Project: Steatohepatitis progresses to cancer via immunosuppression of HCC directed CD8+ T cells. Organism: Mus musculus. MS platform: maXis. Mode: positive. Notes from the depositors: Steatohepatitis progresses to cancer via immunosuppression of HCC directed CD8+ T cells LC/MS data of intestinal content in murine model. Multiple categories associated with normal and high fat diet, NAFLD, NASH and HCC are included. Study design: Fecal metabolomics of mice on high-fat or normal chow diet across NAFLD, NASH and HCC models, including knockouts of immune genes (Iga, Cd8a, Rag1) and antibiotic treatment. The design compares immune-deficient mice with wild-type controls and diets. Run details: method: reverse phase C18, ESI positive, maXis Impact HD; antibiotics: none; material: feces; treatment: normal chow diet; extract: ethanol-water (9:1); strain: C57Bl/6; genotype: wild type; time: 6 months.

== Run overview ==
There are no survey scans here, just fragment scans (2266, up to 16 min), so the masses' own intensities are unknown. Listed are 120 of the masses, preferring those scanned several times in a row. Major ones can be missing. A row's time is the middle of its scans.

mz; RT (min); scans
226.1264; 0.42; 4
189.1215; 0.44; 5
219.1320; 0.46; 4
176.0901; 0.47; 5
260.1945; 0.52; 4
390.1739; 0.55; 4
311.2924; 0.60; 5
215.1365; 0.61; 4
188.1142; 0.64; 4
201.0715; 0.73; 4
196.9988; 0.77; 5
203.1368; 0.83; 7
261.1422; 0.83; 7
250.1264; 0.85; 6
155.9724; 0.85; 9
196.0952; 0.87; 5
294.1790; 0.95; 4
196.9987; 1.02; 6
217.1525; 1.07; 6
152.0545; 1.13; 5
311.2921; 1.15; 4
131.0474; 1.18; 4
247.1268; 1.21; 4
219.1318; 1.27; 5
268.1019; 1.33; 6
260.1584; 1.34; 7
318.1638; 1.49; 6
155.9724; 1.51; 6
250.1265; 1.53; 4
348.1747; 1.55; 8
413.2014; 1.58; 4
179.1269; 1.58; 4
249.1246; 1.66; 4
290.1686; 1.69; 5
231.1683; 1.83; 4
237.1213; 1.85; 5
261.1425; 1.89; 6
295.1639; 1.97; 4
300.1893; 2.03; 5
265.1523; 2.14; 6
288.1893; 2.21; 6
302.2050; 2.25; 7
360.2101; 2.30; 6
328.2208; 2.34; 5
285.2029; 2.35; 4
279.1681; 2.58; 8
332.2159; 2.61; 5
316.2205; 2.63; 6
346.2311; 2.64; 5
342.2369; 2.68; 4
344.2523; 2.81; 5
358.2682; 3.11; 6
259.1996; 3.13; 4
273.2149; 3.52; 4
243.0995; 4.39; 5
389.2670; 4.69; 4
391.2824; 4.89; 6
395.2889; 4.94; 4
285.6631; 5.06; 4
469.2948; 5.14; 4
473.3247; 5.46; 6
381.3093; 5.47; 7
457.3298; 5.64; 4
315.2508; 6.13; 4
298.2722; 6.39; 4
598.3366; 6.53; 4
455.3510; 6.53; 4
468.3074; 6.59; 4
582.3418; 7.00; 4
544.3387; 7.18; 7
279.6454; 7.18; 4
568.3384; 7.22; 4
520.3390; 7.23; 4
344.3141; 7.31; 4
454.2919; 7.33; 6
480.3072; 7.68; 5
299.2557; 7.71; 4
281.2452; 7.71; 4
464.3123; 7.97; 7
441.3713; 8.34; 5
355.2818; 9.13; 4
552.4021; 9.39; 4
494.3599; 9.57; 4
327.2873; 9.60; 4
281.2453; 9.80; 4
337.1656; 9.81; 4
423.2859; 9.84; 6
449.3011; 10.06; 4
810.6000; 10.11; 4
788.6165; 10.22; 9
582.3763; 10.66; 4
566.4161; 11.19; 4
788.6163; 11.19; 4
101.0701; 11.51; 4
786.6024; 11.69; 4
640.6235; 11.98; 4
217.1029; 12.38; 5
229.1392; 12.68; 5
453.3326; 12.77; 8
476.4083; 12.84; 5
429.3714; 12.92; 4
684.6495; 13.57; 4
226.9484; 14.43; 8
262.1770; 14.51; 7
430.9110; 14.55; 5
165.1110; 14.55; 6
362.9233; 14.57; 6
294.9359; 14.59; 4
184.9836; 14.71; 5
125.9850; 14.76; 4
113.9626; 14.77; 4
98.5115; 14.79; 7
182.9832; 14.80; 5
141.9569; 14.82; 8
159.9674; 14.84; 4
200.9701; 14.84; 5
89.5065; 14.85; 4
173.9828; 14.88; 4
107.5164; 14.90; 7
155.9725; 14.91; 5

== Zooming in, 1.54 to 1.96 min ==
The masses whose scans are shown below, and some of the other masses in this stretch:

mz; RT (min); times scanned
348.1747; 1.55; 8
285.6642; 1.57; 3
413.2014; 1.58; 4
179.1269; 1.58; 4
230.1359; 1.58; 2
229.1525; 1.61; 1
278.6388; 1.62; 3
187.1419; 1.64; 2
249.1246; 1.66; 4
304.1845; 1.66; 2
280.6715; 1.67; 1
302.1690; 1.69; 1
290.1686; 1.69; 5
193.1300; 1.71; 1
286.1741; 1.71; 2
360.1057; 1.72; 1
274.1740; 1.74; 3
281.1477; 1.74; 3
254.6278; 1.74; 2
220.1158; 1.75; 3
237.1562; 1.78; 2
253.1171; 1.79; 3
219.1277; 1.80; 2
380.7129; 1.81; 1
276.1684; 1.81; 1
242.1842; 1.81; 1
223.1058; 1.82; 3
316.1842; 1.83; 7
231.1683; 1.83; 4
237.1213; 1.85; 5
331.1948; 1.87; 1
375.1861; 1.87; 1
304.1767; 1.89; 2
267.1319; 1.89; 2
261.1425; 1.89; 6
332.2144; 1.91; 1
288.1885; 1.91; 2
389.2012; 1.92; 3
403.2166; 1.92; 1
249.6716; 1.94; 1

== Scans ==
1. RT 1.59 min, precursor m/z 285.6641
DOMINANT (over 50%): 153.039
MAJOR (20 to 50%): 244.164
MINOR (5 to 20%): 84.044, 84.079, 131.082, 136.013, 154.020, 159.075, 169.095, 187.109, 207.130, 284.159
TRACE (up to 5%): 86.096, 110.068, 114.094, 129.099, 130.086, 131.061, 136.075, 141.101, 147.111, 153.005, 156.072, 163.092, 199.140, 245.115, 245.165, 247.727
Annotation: Fragments with one fitting formula: 84.079 C5H10N+, 84.044 C4H6NO+. No formula scored well. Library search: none.

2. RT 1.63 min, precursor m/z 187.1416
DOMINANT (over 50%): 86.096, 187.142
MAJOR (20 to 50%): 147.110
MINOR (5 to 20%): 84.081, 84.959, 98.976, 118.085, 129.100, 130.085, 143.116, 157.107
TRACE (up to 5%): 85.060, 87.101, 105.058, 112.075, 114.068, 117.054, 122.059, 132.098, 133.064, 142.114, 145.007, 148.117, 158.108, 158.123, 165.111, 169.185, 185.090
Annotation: Fragments with one fitting formula: 118.085 C5H12NO2+. No formula scored well. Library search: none.

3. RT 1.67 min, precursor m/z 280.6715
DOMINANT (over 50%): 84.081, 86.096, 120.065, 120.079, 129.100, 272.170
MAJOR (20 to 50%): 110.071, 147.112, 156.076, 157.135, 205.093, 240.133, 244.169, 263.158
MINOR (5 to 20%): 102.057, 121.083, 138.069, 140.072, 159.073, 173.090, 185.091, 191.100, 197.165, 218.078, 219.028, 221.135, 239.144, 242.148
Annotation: No formula scored well. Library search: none.

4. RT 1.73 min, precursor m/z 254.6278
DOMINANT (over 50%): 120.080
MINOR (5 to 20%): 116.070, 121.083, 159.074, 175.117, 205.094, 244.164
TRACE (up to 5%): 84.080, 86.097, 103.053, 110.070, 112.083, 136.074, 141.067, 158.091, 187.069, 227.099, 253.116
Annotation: No formula scored well. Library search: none.

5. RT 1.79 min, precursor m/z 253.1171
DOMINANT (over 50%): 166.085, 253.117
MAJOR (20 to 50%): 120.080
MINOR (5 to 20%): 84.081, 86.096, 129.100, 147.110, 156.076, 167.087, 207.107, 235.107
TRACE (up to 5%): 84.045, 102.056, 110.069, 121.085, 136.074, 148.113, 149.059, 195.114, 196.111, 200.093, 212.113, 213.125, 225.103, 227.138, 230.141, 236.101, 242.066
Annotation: Likely Ser-phe, NC(CO)C(=O)NC(Cc1ccccc1)C(=O)O or a close isomer (C12H16N2O4, [M+H]+). (p = 0.71). Class: Carboxylic acids and derivatives.
Peak formulas, by exact mass:
  253.117: C12H17N2O4+ (precursor)
  235.107: C12H15N2O3+ (loss of H2O)
  166.085: C9H12NO2+ (loss of C3H5NO2)
  149.059: C9H9O2+ (loss of C3H8N2O2)
  129.100: C6H13N2O+ (loss of C6H4O3)
  120.080: C8H10N+ (loss of C4H7NO4)
  86.096: C5H12N+ (loss of C7H5NO4)
  84.081: C5H10N+ (loss of C7H7NO4)
  84.045: C4H6NO+ (loss of C8H11NO3)

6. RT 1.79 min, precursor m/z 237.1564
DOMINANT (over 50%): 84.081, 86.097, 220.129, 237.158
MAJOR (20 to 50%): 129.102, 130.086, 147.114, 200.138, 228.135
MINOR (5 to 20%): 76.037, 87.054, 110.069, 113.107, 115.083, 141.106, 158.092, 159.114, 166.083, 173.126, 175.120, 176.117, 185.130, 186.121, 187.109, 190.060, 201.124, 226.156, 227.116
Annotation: Mass differences fit NH3 to 220.129. Fragments with one fitting formula: 113.107 C6H13N2+, 87.054 C3H7N2O+, 84.081 C5H10N+. Often a marker: 84.081 (lysine or pipecolate immonium); isomers are possible. No formula scored well. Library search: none.

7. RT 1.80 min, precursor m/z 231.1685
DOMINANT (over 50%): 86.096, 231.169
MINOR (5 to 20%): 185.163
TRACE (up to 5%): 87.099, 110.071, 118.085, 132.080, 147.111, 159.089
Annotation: Tentatively H-Ile-Val-OH, CCC(C)C(N)C(=O)NC(C(=O)O)C(C)C or a related isomer (C11H22N2O3, [M+H]+). (p = 0.51). Class: Carboxylic acids and derivatives.
Peak formulas, by exact mass:
  231.169: C11H23N2O3+ (precursor)
  185.163: C10H21N2O+ (loss of CH2O2)
  86.096: C5H12N+ (loss of C6H11NO3)

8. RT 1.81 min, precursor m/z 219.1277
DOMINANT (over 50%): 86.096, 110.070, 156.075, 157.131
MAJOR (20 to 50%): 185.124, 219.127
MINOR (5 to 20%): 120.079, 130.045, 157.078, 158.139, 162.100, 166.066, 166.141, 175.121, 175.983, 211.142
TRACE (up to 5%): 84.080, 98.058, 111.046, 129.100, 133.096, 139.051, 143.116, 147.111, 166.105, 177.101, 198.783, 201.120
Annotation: Possibly a dimer of the ion at 110.070. Fragments with one fitting formula: 86.096 C5H12N+. Often a marker: 86.096 (leucine or isoleucine immonium); isomers are possible. No formula scored well. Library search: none.

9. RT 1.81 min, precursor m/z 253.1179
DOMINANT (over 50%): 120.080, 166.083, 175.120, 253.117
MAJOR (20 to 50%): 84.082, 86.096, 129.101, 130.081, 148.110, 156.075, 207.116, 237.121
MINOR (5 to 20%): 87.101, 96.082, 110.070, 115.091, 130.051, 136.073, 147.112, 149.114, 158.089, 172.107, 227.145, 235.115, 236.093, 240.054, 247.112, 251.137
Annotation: Best ion formula, uncertain: C12H17N2O4+.

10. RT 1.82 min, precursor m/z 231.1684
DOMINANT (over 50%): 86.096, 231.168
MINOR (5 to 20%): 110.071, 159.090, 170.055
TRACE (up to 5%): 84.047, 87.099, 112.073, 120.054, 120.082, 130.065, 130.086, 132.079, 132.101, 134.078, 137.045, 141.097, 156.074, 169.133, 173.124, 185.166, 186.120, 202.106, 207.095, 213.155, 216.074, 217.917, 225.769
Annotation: C11H23N2O3+; most likely C11H22N2O3 as [M+H]+. No structure assigned. (p = 0.88). Class: Carboxylic acids and derivatives.
Peak formulas, by exact mass:
  231.168: C11H23N2O3+ (precursor)
  132.101: C6H14NO2+ (loss of C5H9NO)
  132.079: C9H10N+
  86.096: C5H12N+ (loss of C6H11NO3)

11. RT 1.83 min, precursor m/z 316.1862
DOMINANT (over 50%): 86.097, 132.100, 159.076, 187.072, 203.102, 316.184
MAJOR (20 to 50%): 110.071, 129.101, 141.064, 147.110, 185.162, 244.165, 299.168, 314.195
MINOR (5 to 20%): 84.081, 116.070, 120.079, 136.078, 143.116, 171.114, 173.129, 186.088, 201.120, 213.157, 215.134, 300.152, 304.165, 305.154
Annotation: C14H26N3O5+; most likely C14H25N3O5 as [M+H]+. No structure assigned. A better scan would help confirm this. (p = 0.82).
Possible structures for C14H25N3O5 [M+H]+ (probability):
  5% Ser-Leu-Pro, CC(C)CC(NC(=O)C(N)CO)C(=O)N1CCCC1C(=O)O
  5% Ser-Ile-Pro, CCC(C)C(NC(=O)C(N)CO)C(=O)N1CCCC1C(=O)O
  4% Leu-Ser-Pro, CC(C)CC(N)C(=O)NC(CO)C(=O)N1CCCC1C(=O)O
  3% Thr-Val-Pro, CC(C)C(NC(=O)C(N)C(C)O)C(=O)N1CCCC1C(=O)O
  83% none of these
Peak formulas, by exact mass:
  316.184: C14H26N3O5+ (precursor)
  300.152: C13H22N3O5+ (loss of CH4)
  213.157: C11H21N2O2+ (loss of C3H5NO3)
  203.102: C8H15N2O4+ (loss of C6H11NO)
  201.120: C9H17N2O3+ (loss of C5H9NO2)
  185.162: C10H21N2O+ (loss of C4H5NO4)
  159.076: C6H11N2O3+ (loss of C8H15NO2)
  143.116: C7H15N2O+ (loss of C7H11NO4)
  141.064: C6H9N2O2+ (loss of C8H17NO3)
  132.100: C6H14NO2+ (loss of C8H12N2O3)
  129.101: C6H13N2O+ (loss of C8H13NO4)
  120.079: C8H10N+ (loss of C6H16N2O5)
  116.070: C5H10NO2+
  110.071: C5H8N3+
  86.097: C5H12N+
  84.081: C5H10N+

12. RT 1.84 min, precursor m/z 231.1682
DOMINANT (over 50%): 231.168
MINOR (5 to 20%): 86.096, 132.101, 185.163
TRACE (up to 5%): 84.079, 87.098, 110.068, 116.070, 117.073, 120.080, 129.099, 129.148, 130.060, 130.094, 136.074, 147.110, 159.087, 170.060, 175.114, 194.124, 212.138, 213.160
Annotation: C11H23N2O3+; most likely C11H22N2O3 as [M+H]+. No structure assigned. (p = 0.96). Class: Carboxylic acids and derivatives.
Possible structures for C11H22N2O3 [M+H]+ (probability):
  25% Valylleucine, CC(C)CC(NC(=O)C(N)C(C)C)C(=O)O
  11% ValylIsoleucine, CCC(C)C(NC(=O)C(N)C(C)C)C(=O)O
  4% Leucylvaline, CC(C)CC(N)C(=O)NC(C(=O)O)C(C)C
  60% none of these
Peak formulas, by exact mass:
  231.168: C11H23N2O3+ (precursor)
  185.163: C10H21N2O+ (loss of CH2O2)
  136.074: C8H10NO+
  132.101: C6H14NO2+ (loss of C5H9NO)
  120.080: C8H10N+
  116.070: C5H10NO2+ (loss of C6H13NO)
  86.096: C5H12N+ (loss of C6H11NO3)

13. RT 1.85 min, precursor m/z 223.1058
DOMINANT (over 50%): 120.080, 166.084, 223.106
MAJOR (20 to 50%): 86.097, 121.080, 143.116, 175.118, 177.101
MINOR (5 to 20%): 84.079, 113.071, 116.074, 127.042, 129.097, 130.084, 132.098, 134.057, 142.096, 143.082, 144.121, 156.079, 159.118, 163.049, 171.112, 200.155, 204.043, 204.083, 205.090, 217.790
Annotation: Tentatively Glycyl-phenylalanine, NCC(=O)NC(Cc1ccccc1)C(=O)O or a related isomer (C11H14N2O3, [M+H]+). A better scan would help confirm this. (p = 0.53).
Peak formulas, by exact mass:
  223.106: C11H15N2O3+ (precursor)
  177.101: C10H13N2O+ (loss of CH2O2)
  166.084: C9H12NO2+ (loss of C2H3NO)
  163.049: C8H7N2O2+ (loss of C3H8O)
  130.084: C6H12NO2+ (loss of C5H3NO)
  120.080: C8H10N+ (loss of C3H5NO3)
  86.097: C5H12N+ (loss of C6H3NO3)

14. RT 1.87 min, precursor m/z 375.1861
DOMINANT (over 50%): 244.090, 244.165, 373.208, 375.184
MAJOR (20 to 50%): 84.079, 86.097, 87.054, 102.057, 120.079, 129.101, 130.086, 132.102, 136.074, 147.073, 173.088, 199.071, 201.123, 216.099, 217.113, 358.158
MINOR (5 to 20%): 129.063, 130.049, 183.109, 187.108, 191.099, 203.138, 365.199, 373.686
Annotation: C15H27N4O7+; most likely C15H26N4O7 as [M+H]+. No structure assigned. A better scan would help confirm this. (p = 0.89).
Peak formulas, by exact mass:
  375.184: C15H27N4O7+ (precursor)
  358.158: C15H24N3O7+ (loss of NH3)
  244.090: C9H14N3O5+ (loss of C6H13NO2)
  216.099: C13H14NO2+
  203.138: C9H19N2O3+ (loss of C6H8N2O4)
  201.123: C12H15N3+•
  199.071: C11H9N3O+•
  187.108: C11H13N3+•
  136.074: C8H10NO+
  132.102: C6H14NO2+
  130.086: C6H12NO2+
  130.049: C5H8NO3+
  129.101: C6H13N2O+
  120.079: C8H10N+
  87.054: C3H7N2O+
  84.079: C5H10N+

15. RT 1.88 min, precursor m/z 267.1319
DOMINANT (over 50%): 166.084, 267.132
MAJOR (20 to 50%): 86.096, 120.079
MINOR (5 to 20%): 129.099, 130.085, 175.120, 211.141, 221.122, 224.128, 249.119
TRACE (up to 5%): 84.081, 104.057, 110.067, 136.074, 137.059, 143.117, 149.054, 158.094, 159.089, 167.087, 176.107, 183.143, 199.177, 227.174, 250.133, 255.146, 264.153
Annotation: Tentatively H-Thr-Phe-OH, CC(O)C(N)C(=O)NC(Cc1ccccc1)C(=O)O or a related isomer (C13H18N2O4, [M+H]+). (p = 0.70).
Possible structures for C13H18N2O4 [M+H]+ (probability):
  28% H-Thr-Phe-OH, CC(O)C(N)C(=O)NC(Cc1ccccc1)C(=O)O
  72% none of these
Peak formulas, by exact mass:
  267.132: C13H19N2O4+ (precursor)
  224.128: C12H18NO3+ (loss of HNCO)
  211.141: C11H19N2O2+ (loss of C2O2)
  166.084: C9H12NO2+ (loss of C4H7NO2)
  159.089: C10H11N2+ (loss of C3H8O4)
  149.054: C4H9N2O4+ (loss of C9H10)
  143.117: C7H15N2O+ (loss of C6H4O3)
  137.059: C8H9O2+ (loss of C5H10N2O2)
  136.074: C8H10NO+ (loss of C5H9NO3)
  130.085: C6H12NO2+ (loss of C7H7NO2)
  120.079: C8H10N+ (loss of C5H9NO4)
  86.096: C5H12N+ (loss of C8H7NO4)

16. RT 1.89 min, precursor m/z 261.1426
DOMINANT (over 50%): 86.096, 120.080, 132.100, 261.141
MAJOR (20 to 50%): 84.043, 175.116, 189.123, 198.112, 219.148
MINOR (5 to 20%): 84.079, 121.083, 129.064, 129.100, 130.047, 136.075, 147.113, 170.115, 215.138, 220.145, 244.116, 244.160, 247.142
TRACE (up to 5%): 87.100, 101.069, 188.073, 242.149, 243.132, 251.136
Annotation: Tentatively gamma-Glutamylleucine, CC(C)CC(NC(=O)CCC(N)C(=O)O)C(=O)O or a related isomer (C11H20N2O5, [M+H]+). (p = 0.51). Class: Carboxylic acids and derivatives.
Peak formulas, by exact mass:
  261.141: C11H21N2O5+ (precursor)
  244.116: C11H18NO5+ (loss of NH3)
  243.132: C11H19N2O4+ (loss of H2O)
  215.138: C10H19N2O3+ (loss of CH2O2)
  189.123: C8H17N2O3+ (loss of C3H4O2)
  136.075: C8H10NO+
  132.100: C6H14NO2+ (loss of C5H7NO3)
  129.100: C6H13N2O+ (loss of C5H8O4)
  129.064: C5H9N2O2+ (loss of C6H12O3)
  120.080: C8H10N+
  101.069: C4H9N2O+ (loss of C7H12O4)
  86.096: C5H12N+ (loss of C6H9NO5)
  84.043: C4H6NO+ (loss of C7H15NO4)

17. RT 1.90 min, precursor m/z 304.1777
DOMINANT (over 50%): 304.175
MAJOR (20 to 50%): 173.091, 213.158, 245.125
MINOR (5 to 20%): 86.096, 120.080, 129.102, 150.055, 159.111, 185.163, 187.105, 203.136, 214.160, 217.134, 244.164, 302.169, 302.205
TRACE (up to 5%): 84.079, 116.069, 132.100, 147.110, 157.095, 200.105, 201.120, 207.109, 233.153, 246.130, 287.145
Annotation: C15H22N5O2+; most likely C15H21N5O2 as [M+H]+. No structure assigned. (p = 0.75).
Possible structures for C15H21N5O2 [M+H]+ (probability):
  43% N=C(N)NCCCC1NC(=O)C(Cc2ccccc2)NC1=O
  57% none of these
Peak formulas, by exact mass:
  304.175: C15H22N5O2+ (precursor)
  245.125: C14H17N2O2+ (loss of CH5N3)
  244.164: C14H20N4+•
  207.109: C9H13N5O+•
  200.105: C13H14NO+ (loss of C2H8N4O)
  159.111: C7H15N2O2+ (loss of C8H7N3)
  157.095: C7H13N2O2+ (loss of C8H9N3)
  150.055: C8H8NO2+ (loss of C7H14N4)
  132.100: C6H14NO2+ (loss of C9H8N4)
  129.102: C6H13N2O+ (loss of C9H9N3O)
  120.080: C8H10N+ (loss of C7H12N4O2)
  116.069: C5H10NO2+ (loss of C10H12N4)
  86.096: C5H12N+
  84.079: C5H10N+

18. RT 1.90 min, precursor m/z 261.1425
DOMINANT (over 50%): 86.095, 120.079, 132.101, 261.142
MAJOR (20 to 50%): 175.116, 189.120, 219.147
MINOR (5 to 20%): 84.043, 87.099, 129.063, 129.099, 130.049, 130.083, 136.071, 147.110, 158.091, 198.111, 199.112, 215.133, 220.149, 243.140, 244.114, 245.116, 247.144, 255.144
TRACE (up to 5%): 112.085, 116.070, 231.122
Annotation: Tentatively gamma-Glutamylleucine, CC(C)CC(NC(=O)CCC(N)C(=O)O)C(=O)O or a related isomer (C11H20N2O5, [M+H]+). (p = 0.58). Class: Carboxylic acids and derivatives.
Possible structures for C11H20N2O5 [M+H]+ (probability):
  34% gamma-Glutamylleucine, CC(C)CC(NC(=O)CCC(N)C(=O)O)C(=O)O
  25% gamma-Glu-Ile, CCC(C)C(NC(=O)CCC(N)C(=O)O)C(=O)O
  3% 2-[[(4S)-4-amino-4-carboxybutanoyl]amino]hexanoic acid, CCCCC(NC(=O)CCC(N)C(=O)O)C(=O)O
  38% none of these
Peak formulas, by exact mass:
  261.142: C11H21N2O5+ (precursor)
  244.114: C11H18NO5+ (loss of NH3)
  198.111: C10H16NO3+ (loss of CH5NO2)
  132.101: C6H14NO2+ (loss of C5H7NO3)
  130.049: C5H8NO3+ (loss of C6H13NO2)
  120.079: C8H10N+
  116.070: C5H10NO2+ (loss of C6H11NO3)
  86.095: C5H12N+ (loss of C6H9NO5)
  84.043: C4H6NO+ (loss of C7H15NO4)

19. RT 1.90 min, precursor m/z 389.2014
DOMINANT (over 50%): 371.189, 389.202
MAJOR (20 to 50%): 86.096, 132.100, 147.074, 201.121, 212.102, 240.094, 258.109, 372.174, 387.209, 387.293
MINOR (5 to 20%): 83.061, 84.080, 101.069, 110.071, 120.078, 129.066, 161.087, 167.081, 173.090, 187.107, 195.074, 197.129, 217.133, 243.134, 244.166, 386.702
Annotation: C16H29N4O7+; most likely C16H28N4O7 as [M+H]+. No structure assigned. (p = 0.71).
Peak formulas, by exact mass:
  389.202: C16H29N4O7+ (precursor)
  372.174: C16H26N3O7+ (loss of NH3)
  371.189: C16H27N4O6+ (loss of H2O)
  243.134: C14H17N3O+•
  240.094: C10H14N3O4+ (loss of C6H15NO3)
  217.133: C13H17N2O+
  212.102: C9H14N3O3+ (loss of C7H15NO4)
  201.121: C9H17N2O3+ (loss of C7H12N2O4)
  195.074: C9H11N2O3+ (loss of C7H18N2O4)
  187.107: C8H15N2O3+
  173.090: C7H13N2O3+
  132.100: C6H14NO2+
  110.071: C5H8N3+
  101.069: C4H9N2O+
  86.096: C5H12N+
  84.080: C5H10N+
  83.061: C4H7N2+

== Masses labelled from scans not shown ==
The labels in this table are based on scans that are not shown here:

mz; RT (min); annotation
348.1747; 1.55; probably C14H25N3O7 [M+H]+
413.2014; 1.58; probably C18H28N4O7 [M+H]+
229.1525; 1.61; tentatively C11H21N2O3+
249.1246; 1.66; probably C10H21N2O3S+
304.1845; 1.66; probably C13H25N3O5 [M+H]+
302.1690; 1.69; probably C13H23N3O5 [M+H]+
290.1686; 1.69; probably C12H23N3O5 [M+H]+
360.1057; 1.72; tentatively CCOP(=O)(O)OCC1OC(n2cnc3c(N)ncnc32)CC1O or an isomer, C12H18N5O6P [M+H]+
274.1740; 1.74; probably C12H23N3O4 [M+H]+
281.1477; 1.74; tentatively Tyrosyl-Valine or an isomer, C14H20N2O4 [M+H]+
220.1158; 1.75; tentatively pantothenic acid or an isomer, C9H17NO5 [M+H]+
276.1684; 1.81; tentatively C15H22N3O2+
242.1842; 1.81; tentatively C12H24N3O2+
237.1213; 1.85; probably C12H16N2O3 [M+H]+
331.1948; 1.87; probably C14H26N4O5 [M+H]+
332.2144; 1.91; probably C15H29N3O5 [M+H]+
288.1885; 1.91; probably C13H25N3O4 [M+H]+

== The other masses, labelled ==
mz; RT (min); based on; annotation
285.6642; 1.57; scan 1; not assigned
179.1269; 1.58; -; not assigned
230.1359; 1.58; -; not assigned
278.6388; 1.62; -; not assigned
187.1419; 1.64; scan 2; not assigned
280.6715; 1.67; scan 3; not assigned
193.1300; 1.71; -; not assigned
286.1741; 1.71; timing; probably [M+H-H2O]+ of the molecule that gives 304.1845 (C13H25N3O5)
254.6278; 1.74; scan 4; not assigned
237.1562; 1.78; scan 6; not assigned
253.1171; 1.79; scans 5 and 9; likely Ser-phe or an isomer, C12H16N2O4 [M+H]+
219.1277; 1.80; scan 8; not assigned
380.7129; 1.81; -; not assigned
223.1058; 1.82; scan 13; tentatively Glycyl-phenylalanine or an isomer, C11H14N2O3 [M+H]+
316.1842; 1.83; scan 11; probably C14H25N3O5 [M+H]+
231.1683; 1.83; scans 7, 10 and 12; tentatively H-Ile-Val-OH or an isomer, C11H22N2O3 [M+H]+
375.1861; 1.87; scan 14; probably C15H26N4O7 [M+H]+
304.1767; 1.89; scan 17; probably C15H21N5O2 [M+H]+
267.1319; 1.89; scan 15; tentatively H-Thr-Phe-OH or an isomer, C13H18N2O4 [M+H]+
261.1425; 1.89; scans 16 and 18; tentatively gamma-Glutamylleucine or an isomer, C11H20N2O5 [M+H]+
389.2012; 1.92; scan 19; probably C16H28N4O7 [M+H]+
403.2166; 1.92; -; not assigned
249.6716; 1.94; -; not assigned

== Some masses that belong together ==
- At 1.66 min, 2 masses probably come from one molecule, C13H25N3O5: 304.1845 [M+H]+ and 286.1741 [M+H-H2O]+.